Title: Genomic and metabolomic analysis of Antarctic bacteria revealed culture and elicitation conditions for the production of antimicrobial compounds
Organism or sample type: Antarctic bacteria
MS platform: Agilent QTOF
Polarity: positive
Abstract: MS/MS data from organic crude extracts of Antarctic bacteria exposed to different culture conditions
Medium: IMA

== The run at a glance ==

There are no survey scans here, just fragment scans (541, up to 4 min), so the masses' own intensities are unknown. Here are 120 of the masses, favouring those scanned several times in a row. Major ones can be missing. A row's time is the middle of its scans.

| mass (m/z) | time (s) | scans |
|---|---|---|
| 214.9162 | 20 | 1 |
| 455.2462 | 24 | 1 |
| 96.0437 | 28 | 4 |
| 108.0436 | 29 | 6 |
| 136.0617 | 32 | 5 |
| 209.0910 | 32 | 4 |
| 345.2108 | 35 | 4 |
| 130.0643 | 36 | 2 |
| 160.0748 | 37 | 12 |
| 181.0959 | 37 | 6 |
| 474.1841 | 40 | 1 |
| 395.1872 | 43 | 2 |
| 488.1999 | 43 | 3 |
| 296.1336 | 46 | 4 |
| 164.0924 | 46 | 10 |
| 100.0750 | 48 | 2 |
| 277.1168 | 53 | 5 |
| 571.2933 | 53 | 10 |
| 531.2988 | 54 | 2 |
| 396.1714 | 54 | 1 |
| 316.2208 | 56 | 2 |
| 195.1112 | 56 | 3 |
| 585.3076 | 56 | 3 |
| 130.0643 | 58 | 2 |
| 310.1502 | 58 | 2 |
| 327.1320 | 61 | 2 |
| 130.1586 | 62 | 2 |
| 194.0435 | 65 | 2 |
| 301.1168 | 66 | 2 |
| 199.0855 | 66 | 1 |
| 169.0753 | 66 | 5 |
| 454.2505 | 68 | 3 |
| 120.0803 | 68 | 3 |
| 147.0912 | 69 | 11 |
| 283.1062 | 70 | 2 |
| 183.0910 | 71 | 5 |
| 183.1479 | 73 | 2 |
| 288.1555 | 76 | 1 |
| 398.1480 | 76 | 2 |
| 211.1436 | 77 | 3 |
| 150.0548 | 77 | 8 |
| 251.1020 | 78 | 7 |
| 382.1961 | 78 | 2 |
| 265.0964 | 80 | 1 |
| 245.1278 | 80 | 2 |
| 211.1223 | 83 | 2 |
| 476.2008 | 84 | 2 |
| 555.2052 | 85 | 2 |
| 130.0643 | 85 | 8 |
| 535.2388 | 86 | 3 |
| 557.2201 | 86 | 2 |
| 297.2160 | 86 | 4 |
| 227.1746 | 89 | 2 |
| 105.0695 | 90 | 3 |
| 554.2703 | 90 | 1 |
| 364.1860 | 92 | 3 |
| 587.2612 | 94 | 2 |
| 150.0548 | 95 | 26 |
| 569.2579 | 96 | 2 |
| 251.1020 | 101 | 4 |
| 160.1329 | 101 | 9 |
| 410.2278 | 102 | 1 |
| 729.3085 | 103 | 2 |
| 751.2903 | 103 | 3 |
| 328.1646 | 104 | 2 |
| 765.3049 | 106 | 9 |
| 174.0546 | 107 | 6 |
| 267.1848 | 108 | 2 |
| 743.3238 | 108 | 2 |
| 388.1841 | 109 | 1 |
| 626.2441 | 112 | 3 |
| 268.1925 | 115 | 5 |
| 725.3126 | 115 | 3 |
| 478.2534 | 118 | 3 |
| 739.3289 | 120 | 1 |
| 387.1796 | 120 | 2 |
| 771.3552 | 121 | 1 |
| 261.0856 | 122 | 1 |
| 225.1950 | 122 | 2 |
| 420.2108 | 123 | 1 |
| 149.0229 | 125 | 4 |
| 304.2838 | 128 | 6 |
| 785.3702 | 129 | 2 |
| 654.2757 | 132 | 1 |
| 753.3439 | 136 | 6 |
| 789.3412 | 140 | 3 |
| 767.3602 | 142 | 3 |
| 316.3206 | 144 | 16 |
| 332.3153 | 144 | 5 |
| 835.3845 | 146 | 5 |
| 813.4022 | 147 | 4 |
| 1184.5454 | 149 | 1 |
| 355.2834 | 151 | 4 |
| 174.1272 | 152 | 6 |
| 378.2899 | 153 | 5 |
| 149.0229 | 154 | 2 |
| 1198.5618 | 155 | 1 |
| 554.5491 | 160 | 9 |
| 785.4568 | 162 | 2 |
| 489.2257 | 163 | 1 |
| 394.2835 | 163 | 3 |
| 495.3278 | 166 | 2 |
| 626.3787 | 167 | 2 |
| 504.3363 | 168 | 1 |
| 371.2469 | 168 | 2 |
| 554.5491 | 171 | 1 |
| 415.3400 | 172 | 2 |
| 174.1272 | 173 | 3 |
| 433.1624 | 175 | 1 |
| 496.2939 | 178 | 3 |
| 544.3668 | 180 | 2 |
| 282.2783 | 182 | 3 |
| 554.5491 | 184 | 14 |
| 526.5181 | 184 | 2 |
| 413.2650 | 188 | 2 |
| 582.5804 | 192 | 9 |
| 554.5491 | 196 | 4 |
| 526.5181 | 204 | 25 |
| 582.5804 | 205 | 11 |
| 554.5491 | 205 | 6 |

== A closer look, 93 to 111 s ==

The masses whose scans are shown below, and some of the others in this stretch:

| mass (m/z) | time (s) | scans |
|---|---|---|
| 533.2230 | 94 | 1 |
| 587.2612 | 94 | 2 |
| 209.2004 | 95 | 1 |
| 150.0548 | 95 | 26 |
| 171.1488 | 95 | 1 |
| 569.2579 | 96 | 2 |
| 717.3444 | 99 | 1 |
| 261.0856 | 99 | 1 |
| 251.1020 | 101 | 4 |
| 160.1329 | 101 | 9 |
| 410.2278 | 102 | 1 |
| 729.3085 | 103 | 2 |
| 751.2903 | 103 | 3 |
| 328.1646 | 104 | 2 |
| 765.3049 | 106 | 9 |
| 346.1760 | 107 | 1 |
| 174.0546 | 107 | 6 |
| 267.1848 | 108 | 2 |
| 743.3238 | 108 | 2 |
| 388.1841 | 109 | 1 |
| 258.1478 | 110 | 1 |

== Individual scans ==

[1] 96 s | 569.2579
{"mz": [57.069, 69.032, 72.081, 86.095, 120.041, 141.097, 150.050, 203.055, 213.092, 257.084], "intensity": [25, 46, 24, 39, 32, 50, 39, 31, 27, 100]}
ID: By mass alone: 86.095 C5H12N+, 72.081 C4H10N+, 57.069 C4H9+. No confident formula. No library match.

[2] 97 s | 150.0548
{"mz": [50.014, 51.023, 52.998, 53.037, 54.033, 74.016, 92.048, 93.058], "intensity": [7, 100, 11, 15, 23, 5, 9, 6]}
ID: Composition C8H8NO2+; not identified further.
Peaks: 51.023 C4H3+ (C4H5NO2 lost); 54.033 C3H4N+ (C5H4O2 lost); 92.048 C6H6N+ (C2H2O2 lost)

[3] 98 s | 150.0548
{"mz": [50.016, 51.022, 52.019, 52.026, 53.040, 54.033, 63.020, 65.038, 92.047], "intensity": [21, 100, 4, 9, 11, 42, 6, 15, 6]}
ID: Composition C8H8NO2+; not identified further.
Peaks: 51.022 C4H3+ (C4H5NO2 lost); 53.040 C4H5+ (C4H3NO2 lost); 54.033 C3H4N+ (C5H4O2 lost); 65.038 C5H5+ (C3H3NO2 lost)

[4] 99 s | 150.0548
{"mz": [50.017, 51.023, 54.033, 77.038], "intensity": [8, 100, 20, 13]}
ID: Composition C8H8NO2+; not identified further.
Peaks: 51.023 C4H3+ (C4H5NO2 lost); 54.033 C3H4N+ (C5H4O2 lost); 77.038 C6H5+ (C2H3NO2 lost)

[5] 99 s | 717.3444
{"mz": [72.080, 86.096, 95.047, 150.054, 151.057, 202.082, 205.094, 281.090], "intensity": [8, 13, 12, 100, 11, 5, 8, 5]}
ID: By mass alone: 86.096 C5H12N+, 72.080 C4H10N+. No confident formula. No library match.

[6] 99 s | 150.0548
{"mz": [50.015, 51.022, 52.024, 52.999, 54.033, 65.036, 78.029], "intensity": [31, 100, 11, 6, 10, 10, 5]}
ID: Likely formula C8H7NO2 ([M+H]+, ion C8H8NO2+).
Peaks: 51.022 C4H3+ (C4H5NO2 lost); 54.033 C3H4N+ (C5H4O2 lost)

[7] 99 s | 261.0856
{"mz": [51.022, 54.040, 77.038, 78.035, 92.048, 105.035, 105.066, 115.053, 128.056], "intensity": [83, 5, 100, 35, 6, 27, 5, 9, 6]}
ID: Formula candidates: C13H13N2O4+ 0.83. The first would be C13H12N2O4 as [M+H]+. Assuming C13H13N2O4+: fragments: 115.053 C9H7+, 92.048 C6H6N+, 78.035 C5H4N+, 77.038 C6H5+, 51.022 C4H3+. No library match.

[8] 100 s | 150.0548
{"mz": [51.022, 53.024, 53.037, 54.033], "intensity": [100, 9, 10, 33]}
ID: Composition C8H8NO2+; not identified further.
Peaks: 51.022 C4H3+ (C4H5NO2 lost); 53.037 C4H5+ (C4H3NO2 lost); 54.033 C3H4N+ (C5H4O2 lost)

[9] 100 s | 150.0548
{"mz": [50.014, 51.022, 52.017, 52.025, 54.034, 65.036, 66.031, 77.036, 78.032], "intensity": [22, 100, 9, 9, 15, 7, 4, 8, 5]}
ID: Composition C8H8NO2+; not identified further.
Peaks: 51.022 C4H3+ (C4H5NO2 lost); 52.017 C3H2N+ (C5H6O2 lost); 54.034 C3H4N+ (C5H4O2 lost)

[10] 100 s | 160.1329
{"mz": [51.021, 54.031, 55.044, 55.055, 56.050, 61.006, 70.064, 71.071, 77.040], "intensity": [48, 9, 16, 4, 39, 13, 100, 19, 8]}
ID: Composition C8H18NO2+; not identified further.
Peaks: 51.021 C4H3+; 55.055 C4H7+; 56.050 C3H6N+; 70.064 C4H8N+ (C4H10O2 lost)

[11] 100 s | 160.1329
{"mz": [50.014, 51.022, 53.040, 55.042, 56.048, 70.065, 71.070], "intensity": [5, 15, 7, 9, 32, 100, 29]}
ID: Composition C8H18NO2+; not identified further.
Peaks: 51.022 C4H3+; 53.040 C4H5+; 56.048 C3H6N+; 70.065 C4H8N+ (C4H10O2 lost)

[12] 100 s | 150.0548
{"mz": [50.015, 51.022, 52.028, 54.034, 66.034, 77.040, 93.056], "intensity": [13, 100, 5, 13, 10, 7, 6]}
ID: Composition C8H8NO2+; not identified further.
Peaks: 51.022 C4H3+ (C4H5NO2 lost); 54.034 C3H4N+ (C5H4O2 lost); 66.034 C4H4N+ (C4H4O2 lost)

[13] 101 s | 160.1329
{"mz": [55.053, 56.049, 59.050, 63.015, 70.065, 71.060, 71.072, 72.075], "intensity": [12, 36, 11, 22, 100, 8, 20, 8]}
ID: Composition C8H18NO2+; not identified further.
Peaks: 55.053 C4H7+; 56.049 C3H6N+; 59.050 C3H7O+; 70.065 C4H8N+ (C4H10O2 lost)

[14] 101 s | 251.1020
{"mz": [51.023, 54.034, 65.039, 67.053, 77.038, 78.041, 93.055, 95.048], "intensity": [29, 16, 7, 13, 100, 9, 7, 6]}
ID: Likely formula C12H14N2O4 ([M+H]+, ion C12H15N2O4+).
Peaks: 51.023 C4H3+; 54.034 C3H4N+; 65.039 C5H5+; 67.053 C5H7+; 77.038 C6H5+; 93.055 C3H9O3+; 95.048 C6H7O+

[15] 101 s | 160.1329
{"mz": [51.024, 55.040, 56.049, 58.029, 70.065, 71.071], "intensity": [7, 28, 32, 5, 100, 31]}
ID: Composition C8H18NO2+; not identified further.
Peaks: 51.024 C4H3+; 56.049 C3H6N+; 58.029 C2H4NO+; 70.065 C4H8N+ (C4H10O2 lost)

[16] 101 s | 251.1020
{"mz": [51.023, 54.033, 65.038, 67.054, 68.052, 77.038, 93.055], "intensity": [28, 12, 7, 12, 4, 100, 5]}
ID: Likely formula C12H14N2O4 ([M+H]+, ion C12H15N2O4+).
Peaks: 51.023 C4H3+; 54.033 C3H4N+; 65.038 C5H5+; 67.054 C5H7+; 77.038 C6H5+; 93.055 C3H9O3+

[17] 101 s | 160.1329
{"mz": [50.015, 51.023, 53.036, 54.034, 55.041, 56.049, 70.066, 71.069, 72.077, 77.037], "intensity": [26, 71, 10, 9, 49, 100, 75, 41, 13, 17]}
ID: Composition C8H18NO2+; not identified further.
Peaks: 51.023 C4H3+; 54.034 C3H4N+; 56.049 C3H6N+; 70.066 C4H8N+ (C4H10O2 lost); 77.037 C6H5+

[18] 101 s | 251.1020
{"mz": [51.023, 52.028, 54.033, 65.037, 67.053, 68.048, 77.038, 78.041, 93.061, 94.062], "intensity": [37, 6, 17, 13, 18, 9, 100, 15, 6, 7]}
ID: Likely formula C12H14N2O4 ([M+H]+, ion C12H15N2O4+).
Peaks: 51.023 C4H3+; 54.033 C3H4N+; 65.037 C5H5+; 67.053 C5H7+; 68.048 C4H6N+; 77.038 C6H5+

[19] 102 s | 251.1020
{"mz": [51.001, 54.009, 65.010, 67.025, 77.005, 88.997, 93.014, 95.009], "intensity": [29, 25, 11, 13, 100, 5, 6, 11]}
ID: Composition C12H15N2O4+; not identified further. A better scan would help confirm this. Much of the strong signal is not assigned to this ion.

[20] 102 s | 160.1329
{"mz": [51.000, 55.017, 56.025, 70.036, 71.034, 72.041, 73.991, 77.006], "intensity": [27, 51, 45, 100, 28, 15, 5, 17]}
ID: Best ion formula, uncertain: C8H18NO2+. Much of the strong signal is not assigned to this ion.

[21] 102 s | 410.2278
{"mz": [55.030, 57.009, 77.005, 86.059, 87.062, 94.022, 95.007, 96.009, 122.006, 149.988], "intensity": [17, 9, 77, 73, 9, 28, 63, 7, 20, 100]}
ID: By mass alone: 86.059 C4H8NO+, 55.030 C2H3N2+. No confident formula. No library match.

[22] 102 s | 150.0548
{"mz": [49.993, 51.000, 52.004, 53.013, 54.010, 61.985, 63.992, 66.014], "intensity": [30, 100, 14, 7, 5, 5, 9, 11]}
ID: Composition C8H8NO2+; not identified further. A better scan would help confirm this. Much of the strong signal is not assigned to this ion.

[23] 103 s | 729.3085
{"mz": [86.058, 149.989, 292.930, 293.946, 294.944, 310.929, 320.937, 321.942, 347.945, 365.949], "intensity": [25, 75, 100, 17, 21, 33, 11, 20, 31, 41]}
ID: Best ion formula, uncertain: C34H45N6O12+. A better scan would help confirm this. Much of the strong signal is not assigned to this ion.

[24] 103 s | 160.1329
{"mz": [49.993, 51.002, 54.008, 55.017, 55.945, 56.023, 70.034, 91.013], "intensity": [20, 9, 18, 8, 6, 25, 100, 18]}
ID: Composition C8H18NO2+; not identified further. A better scan would help confirm this. Much of the strong signal is not assigned to this ion.

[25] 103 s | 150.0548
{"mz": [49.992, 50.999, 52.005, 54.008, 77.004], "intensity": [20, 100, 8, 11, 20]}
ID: Composition C8H8NO2+; not identified further. A better scan would help confirm this. Much of the strong signal is not assigned to this ion.

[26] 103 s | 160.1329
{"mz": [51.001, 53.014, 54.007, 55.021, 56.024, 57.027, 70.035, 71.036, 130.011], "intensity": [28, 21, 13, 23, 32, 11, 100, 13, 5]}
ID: Composition C8H18NO2+; not identified further. A better scan would help confirm this. Much of the strong signal is not assigned to this ion.

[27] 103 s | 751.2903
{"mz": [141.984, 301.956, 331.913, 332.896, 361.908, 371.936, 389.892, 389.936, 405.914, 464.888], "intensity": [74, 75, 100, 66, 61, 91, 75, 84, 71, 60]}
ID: Best ion formula, uncertain: C34H44N6NaO12+. This ion alone may not settle the call. Much of the strong signal is not assigned to this ion.

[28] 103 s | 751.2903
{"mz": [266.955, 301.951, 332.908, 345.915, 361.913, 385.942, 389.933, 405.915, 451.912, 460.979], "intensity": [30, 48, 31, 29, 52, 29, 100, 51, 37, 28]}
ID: Best ion formula, uncertain: C34H44N6NaO12+. This ion alone may not settle the call. Much of the strong signal is not assigned to this ion.

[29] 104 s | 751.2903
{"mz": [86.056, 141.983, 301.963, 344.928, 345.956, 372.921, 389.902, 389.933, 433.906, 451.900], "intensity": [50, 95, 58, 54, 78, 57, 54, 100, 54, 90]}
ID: Best ion formula, uncertain: C34H44N6NaO12+. This ion alone may not settle the call. Much of the strong signal is not assigned to this ion.

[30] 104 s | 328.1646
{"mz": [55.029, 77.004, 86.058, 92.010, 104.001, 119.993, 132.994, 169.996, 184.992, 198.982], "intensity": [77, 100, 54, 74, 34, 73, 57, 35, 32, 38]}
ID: Composition C18H22N3O3+; not identified further. This ion alone may not settle the call. Much of the strong signal is not assigned to this ion.

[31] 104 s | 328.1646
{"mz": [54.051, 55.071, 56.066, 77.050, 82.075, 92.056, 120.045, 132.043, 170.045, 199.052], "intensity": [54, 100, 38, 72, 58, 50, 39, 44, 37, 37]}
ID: Composition C18H22N3O3+; not identified further. This ion alone may not settle the call. Much of the strong signal is not assigned to this ion.

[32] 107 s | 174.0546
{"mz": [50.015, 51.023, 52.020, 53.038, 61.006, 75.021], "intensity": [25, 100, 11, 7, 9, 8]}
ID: Level 4: C10H8NO2+.
Peaks: 51.023 C4H3+; 53.038 C4H5+

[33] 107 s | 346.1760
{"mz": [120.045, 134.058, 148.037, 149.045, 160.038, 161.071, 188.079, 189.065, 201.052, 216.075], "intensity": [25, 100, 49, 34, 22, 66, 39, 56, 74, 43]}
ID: Likely formula C18H23N3O4 ([M+H]+, ion C18H24N3O4+).
Peaks: 120.045 C7H6NO+; 134.058 C8H8NO+; 160.038 C9H6NO2+; 161.071 C9H9N2O+; 188.079 C10H10N3O+; 189.065 C10H9N2O2+; 216.075 C11H10N3O2+

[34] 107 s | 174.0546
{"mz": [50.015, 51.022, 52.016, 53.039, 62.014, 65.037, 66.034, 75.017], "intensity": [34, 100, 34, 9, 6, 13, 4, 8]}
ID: Best ion formula, uncertain: C10H8NO2+. This ion alone may not settle the call.
Peaks: 51.022 C4H3+; 53.039 C4H5+; 65.037 C5H5+; 66.034 C4H4N+

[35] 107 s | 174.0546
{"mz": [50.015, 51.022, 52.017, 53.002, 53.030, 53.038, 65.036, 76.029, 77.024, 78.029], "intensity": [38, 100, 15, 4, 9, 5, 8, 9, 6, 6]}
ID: Level 4: C10H8NO2+.
Peaks: 51.022 C4H3+; 52.017 C3H2N+; 53.002 C3HO+; 53.038 C4H5+

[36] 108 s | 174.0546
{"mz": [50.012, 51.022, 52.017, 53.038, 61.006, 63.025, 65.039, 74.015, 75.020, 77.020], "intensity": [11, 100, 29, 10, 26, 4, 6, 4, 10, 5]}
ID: Best ion formula, uncertain: C10H8NO2+. This ion alone may not settle the call.
Peaks: 51.022 C4H3+; 52.017 C3H2N+; 53.038 C4H5+; 65.039 C5H5+

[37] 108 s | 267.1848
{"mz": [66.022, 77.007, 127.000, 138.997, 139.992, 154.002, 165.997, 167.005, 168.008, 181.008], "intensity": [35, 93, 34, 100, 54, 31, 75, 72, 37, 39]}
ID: Best ion formula, uncertain: C18H23N2+. A better scan would help confirm this. Much of the strong signal is not assigned to this ion.

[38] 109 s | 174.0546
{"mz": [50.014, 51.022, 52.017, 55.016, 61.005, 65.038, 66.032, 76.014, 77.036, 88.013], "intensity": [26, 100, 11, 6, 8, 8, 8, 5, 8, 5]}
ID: Best ion formula, uncertain: C10H8NO2+. This ion alone may not settle the call.
Peaks: 51.022 C4H3+; 52.017 C3H2N+; 65.038 C5H5+

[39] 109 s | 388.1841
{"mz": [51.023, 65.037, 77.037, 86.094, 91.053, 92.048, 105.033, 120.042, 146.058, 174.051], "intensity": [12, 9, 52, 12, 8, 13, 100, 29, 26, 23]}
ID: By mass alone: 51.023 C4H3+. Formula candidates: C20H26N3O5+ 0.31. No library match.

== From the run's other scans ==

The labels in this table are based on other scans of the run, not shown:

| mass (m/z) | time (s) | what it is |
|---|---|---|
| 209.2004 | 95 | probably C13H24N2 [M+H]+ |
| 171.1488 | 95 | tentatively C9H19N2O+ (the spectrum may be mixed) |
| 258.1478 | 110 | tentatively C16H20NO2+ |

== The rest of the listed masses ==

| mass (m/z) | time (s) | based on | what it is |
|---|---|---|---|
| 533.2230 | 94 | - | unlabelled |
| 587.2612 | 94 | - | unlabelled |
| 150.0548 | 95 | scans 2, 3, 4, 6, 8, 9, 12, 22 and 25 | probably C8H7NO2 [M+H]+ |
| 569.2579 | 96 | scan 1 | unlabelled |
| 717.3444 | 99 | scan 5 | unlabelled |
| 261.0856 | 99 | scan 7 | unlabelled |
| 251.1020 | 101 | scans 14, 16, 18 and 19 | probably C12H14N2O4 [M+H]+ |
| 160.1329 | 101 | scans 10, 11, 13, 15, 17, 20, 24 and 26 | C8H18NO2+ |
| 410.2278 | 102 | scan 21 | unlabelled |
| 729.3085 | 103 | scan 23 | tentatively C34H45N6O12+ (the spectrum may be mixed) |
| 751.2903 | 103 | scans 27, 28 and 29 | tentatively C34H44N6NaO12+ (the spectrum may be mixed) |
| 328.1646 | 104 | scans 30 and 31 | probably C18H22N3O3+ (the spectrum may be mixed) |
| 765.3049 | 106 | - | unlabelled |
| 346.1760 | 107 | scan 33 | probably C18H23N3O4 [M+H]+ |
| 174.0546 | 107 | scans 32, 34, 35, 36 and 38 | C10H8NO2+ |
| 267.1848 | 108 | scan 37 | tentatively C18H23N2+ (the spectrum may be mixed) |
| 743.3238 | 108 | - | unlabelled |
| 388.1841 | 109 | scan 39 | unlabelled |